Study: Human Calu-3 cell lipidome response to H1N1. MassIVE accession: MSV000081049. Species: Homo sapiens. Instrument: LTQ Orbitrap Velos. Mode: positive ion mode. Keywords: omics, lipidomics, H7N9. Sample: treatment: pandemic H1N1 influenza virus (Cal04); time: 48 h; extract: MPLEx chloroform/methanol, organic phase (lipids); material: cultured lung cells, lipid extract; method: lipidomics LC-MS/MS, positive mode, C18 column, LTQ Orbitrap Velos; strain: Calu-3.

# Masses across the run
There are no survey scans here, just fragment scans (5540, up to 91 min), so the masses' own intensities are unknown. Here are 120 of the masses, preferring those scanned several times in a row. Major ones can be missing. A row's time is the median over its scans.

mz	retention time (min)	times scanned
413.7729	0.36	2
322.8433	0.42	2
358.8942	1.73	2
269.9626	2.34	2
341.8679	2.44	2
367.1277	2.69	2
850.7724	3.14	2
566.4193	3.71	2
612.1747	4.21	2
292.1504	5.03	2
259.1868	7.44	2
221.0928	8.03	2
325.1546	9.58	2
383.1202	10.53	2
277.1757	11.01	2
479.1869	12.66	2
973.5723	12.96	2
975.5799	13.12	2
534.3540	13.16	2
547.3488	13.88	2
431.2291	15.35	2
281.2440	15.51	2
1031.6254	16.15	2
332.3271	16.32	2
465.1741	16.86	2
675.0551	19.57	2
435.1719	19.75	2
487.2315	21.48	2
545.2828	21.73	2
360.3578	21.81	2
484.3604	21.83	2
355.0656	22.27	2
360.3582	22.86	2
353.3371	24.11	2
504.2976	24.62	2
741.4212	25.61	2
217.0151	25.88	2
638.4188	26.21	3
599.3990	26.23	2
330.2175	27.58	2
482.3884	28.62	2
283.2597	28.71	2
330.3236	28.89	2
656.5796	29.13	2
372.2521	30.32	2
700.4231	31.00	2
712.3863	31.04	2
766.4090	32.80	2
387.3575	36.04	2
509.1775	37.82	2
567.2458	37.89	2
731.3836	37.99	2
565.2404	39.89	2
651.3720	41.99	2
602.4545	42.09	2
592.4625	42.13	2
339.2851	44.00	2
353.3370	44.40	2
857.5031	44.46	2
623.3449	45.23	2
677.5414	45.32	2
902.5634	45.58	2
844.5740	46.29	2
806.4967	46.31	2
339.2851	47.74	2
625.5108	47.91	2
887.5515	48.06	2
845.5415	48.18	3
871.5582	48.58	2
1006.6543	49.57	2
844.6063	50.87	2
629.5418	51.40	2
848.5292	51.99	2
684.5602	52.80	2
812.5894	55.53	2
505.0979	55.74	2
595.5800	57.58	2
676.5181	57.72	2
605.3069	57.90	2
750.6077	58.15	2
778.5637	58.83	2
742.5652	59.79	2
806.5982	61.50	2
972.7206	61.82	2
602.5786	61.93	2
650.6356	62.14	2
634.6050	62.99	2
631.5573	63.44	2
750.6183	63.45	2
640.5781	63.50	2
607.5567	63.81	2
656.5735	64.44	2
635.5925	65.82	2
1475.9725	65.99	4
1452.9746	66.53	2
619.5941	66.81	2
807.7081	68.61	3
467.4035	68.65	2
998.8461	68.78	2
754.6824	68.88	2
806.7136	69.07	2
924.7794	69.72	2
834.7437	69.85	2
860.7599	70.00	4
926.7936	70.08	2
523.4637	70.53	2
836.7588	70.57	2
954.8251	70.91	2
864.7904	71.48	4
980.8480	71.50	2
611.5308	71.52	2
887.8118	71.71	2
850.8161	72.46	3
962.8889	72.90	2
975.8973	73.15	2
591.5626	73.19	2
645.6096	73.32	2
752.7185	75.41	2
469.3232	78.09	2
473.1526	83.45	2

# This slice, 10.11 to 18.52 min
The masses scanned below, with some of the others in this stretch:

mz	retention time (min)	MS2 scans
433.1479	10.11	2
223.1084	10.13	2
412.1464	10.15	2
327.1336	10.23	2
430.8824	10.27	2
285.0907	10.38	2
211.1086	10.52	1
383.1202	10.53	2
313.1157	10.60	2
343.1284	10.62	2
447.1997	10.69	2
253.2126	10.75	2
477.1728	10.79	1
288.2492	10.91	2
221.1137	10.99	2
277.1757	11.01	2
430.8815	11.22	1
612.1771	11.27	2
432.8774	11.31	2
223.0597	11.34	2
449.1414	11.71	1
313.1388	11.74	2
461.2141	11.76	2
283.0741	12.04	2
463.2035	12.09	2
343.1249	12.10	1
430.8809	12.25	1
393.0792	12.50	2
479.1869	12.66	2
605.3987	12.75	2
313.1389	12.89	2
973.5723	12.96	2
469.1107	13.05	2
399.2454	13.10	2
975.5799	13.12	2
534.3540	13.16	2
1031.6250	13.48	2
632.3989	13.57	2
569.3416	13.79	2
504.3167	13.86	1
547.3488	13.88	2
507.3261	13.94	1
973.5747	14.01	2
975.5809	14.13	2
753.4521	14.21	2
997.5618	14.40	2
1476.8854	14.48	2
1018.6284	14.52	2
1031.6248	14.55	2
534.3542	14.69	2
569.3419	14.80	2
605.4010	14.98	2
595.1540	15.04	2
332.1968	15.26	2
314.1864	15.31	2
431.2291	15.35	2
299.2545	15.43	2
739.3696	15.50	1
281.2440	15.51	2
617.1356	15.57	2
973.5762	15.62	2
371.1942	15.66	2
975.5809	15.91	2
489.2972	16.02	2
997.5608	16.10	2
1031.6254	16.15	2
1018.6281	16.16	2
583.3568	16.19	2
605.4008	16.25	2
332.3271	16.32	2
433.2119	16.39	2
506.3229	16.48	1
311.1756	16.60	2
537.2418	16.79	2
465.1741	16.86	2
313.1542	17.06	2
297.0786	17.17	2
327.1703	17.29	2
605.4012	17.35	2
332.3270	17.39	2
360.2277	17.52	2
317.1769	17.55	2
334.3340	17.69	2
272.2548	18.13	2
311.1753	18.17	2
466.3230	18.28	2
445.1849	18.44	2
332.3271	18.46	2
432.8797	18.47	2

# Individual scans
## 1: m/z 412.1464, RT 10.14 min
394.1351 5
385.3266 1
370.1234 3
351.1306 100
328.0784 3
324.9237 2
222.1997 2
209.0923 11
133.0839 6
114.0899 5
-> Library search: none. No formula scored well.

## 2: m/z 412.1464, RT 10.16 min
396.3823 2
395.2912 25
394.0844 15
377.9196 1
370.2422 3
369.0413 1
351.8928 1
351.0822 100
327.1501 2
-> Tentatively Ibiglustat, CC(C)(NC(=O)OC1CN2CCC1CC2)c1csc(-c2ccc(F)cc2)n1 (C20H24FN3O2S, [M+Na]+).

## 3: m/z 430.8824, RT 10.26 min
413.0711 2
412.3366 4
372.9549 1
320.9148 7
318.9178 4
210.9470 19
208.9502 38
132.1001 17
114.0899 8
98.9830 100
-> Likely inorganic or metal-containing ion.

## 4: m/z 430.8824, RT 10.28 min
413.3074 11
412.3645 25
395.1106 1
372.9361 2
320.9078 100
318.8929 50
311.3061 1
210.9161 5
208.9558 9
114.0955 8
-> Likely inorganic or metal-containing ion. A better scan would help confirm this.

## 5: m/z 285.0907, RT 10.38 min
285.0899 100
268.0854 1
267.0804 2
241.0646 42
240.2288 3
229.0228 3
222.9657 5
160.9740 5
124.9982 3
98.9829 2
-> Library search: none. Ranked ion formulas (unconfirmed): C12H17N2O4S+, score 0.53; C20H13O2+, score 0.45. The first would be C12H16N2O4S as [M+H]+.

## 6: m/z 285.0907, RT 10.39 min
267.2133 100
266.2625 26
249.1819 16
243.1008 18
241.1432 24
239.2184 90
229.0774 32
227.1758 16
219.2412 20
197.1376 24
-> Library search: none. No formula scored well.

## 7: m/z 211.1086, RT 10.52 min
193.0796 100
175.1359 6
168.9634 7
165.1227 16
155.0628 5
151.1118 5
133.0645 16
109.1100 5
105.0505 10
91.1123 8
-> Ion formula probably C8H20O4P+. A better scan would help confirm this. Much of the strong signal is not assigned to this ion.

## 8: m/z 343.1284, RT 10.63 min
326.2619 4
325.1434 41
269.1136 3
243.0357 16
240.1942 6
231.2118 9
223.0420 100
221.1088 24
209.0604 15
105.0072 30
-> Ion formula probably C18H19N2O5+.

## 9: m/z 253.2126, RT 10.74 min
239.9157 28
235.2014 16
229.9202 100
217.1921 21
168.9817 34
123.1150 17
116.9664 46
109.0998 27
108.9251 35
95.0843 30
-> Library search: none. No formula scored well. Neutral losses: H2O to 235.2014, 2 H2O to 217.1921.

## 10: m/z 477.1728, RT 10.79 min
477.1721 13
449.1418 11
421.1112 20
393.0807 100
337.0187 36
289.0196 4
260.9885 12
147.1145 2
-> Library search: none. No formula scored well. Neutral losses: C2H4 to 449.1418, C4H8 to 421.1112.

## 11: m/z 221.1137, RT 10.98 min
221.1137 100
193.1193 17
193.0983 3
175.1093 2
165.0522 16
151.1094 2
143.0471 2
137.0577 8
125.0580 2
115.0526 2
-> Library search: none. No formula scored well. Neutral losses: CO to 193.1193, CH2O2 to 175.1093, C4H8 to 165.0522.

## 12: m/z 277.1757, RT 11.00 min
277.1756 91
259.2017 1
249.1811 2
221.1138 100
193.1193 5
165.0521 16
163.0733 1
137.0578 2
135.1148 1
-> Ion formula probably C12H25N2O5+. The call may need more than this one scan.

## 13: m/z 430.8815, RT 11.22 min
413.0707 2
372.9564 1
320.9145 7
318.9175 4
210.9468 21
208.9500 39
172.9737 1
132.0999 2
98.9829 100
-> Likely inorganic or metal-containing ion.

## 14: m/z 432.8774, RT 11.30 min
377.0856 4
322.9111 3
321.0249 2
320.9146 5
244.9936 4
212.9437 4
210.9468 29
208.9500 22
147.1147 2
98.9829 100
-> Likely inorganic or metal-containing ion.

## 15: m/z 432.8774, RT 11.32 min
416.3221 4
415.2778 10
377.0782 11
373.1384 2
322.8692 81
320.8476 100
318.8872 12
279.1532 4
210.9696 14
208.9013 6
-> Likely inorganic or metal-containing ion. A better scan would help confirm this.

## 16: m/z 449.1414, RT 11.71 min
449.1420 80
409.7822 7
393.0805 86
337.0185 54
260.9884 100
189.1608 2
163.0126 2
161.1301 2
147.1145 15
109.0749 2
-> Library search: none. Ranked ion formulas (unconfirmed): C20H26NaO10+, score 0.60. The first would be C20H26O10 as [M+Na]+.

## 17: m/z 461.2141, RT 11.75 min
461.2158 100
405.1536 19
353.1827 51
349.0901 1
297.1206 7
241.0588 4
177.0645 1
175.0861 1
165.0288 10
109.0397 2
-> Level 4: C21H28N6O6 | [M+H]+.

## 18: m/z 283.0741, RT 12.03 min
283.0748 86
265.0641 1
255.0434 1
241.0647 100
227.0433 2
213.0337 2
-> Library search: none. Ranked ion formulas (unconfirmed): C20H11O2+, score 0.36.

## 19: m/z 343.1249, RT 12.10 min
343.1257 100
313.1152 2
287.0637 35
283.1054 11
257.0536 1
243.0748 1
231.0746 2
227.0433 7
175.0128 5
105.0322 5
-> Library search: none. Ranked ion formulas (unconfirmed): C13H19N4O7+, score 0.11.

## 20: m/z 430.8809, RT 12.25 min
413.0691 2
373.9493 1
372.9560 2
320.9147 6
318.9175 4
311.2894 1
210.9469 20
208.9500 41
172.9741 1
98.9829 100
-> Likely inorganic or metal-containing ion.

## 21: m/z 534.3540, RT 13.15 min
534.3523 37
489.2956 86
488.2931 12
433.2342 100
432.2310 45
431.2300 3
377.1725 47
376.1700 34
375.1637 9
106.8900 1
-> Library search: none. Ranked ion formulas (unconfirmed): C27H53NO7P+, score 0.31. Neutral losses: C2H7N to 489.2956.

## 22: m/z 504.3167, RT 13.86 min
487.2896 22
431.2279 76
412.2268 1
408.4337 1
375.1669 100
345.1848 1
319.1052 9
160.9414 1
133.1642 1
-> Precursor ion composition C25H46NO9+; no structure assigned.

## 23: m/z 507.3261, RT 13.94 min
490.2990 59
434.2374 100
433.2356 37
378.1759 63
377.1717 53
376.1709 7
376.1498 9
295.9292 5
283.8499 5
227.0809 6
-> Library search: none. Ranked ion formulas (unconfirmed): C24H47N2O9+, score 0.42. Neutral losses: NH3 to 490.2990.

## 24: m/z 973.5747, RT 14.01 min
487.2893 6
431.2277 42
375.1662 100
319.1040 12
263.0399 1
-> Ion formula probably C54H82N2NaO12+. A better scan would help confirm this.

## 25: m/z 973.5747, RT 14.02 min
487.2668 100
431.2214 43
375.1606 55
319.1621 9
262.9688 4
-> Ion formula probably C54H82N2NaO12+. A better scan would help confirm this.

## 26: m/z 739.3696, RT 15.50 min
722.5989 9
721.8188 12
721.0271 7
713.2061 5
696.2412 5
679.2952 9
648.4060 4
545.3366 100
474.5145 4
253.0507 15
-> Ion formula probably C42H51N4O8+. Likely class: Harmala alkaloids.

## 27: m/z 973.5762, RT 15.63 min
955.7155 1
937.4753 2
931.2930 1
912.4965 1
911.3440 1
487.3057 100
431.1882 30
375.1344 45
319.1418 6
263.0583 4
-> Ion formula probably C54H82N2NaO12+.

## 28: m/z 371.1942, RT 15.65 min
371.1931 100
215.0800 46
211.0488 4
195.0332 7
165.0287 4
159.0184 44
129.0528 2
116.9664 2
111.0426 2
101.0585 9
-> Likely metal adduct ion.

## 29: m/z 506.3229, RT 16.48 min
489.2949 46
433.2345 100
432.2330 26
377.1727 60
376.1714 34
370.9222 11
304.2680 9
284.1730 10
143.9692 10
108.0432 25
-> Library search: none. Ranked ion formulas (unconfirmed): C27H44N3O6+, score 0.71. Neutral losses: NH3 to 489.2949.

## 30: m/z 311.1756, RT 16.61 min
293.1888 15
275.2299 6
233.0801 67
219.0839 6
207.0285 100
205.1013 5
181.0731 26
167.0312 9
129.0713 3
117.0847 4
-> Ion formula probably C19H23N2O2+. A better scan would help confirm this. Much of the strong signal is not assigned to this ion.

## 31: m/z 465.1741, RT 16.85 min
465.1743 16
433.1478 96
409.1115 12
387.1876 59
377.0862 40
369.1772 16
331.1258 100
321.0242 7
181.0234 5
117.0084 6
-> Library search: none. Ranked ion formulas (unconfirmed): C17H30N4O9P+, score 0.11. Neutral losses: CH4O to 433.1478, C4H8 to 409.1115.

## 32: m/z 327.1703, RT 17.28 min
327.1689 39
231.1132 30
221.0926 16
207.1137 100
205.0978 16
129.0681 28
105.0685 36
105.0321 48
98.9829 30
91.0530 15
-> Ion formula probably C19H23N2O3+. A better scan would help confirm this.

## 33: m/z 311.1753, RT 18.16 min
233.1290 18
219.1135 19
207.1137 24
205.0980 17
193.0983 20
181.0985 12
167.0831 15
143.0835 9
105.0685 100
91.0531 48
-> Ion formula probably C19H23N2O2+. A better scan would help confirm this.

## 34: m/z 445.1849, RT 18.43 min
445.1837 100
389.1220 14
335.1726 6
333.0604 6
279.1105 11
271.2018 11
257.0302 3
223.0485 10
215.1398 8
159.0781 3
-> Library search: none. No formula scored well. Neutral losses: C4H8 to 389.1220.

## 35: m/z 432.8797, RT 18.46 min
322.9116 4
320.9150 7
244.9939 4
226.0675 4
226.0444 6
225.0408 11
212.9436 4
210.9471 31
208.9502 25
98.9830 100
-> Likely inorganic or metal-containing ion.

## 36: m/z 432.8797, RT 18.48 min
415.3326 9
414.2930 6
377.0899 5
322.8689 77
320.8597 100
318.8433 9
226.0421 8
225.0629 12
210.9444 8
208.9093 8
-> Likely inorganic or metal-containing ion. A better scan would help confirm this.

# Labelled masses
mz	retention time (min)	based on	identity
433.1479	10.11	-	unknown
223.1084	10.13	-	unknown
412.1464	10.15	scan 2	tentatively Ibiglustat, C20H24FN3O2S [M+Na]+
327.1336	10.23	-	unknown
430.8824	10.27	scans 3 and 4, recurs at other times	probably an inorganic or metal-containing ion (perhaps background, or a peak's tail)
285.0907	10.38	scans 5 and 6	unknown
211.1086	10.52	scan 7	tentatively C8H20O4P+ (the spectrum may be mixed)
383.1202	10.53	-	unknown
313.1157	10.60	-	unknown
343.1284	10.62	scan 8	tentatively C18H19N2O5+
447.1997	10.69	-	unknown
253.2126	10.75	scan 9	unknown
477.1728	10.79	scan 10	unknown
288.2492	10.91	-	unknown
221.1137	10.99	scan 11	unknown
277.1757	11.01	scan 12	tentatively C12H25N2O5+
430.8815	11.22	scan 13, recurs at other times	probably an inorganic or metal-containing ion (perhaps background, or a peak's tail)
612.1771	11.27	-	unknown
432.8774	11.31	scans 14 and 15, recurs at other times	probably an inorganic or metal-containing ion (perhaps background, or a peak's tail)
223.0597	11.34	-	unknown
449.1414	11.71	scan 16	unknown
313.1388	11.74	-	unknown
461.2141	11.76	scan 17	probably C21H28N6O6 [M+H]+
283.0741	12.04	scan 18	unknown
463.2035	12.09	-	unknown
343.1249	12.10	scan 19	unknown
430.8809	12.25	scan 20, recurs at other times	probably an inorganic or metal-containing ion (perhaps background, or a peak's tail)
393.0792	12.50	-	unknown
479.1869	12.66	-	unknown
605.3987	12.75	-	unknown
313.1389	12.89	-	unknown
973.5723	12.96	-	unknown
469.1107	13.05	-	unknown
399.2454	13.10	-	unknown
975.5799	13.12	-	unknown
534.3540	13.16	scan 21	unknown
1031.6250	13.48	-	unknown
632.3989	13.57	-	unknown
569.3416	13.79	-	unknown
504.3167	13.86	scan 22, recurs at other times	C25H46NO9+ (perhaps background, or a peak's tail)
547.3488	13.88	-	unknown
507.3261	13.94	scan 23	unknown
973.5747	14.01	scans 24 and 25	tentatively C54H82N2NaO12+
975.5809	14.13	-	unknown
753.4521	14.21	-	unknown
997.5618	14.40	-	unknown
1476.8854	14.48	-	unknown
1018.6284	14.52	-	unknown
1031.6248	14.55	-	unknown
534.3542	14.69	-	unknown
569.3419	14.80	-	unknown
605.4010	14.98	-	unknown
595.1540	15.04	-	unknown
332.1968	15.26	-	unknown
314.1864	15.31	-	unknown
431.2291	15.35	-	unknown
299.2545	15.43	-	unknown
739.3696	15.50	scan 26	tentatively C42H51N4O8+
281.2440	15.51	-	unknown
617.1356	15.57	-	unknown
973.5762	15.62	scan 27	tentatively C54H82N2NaO12+
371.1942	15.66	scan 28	probably a metal adduct ion
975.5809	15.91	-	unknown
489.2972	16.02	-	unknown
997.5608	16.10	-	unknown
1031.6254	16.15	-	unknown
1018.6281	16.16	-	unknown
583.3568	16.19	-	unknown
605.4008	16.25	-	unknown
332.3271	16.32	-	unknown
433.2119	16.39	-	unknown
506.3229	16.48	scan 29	unknown
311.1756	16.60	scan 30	tentatively C19H23N2O2+ (the spectrum may be mixed)
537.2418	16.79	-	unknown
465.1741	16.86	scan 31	unknown
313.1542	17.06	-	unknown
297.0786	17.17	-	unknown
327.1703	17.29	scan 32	tentatively C19H23N2O3+
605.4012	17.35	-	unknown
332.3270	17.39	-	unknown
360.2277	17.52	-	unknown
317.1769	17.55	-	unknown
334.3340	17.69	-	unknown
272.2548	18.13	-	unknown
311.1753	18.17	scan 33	tentatively C19H23N2O2+
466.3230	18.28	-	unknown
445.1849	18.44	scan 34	unknown
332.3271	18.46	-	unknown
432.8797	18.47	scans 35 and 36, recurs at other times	probably an inorganic or metal-containing ion (perhaps background, or a peak's tail)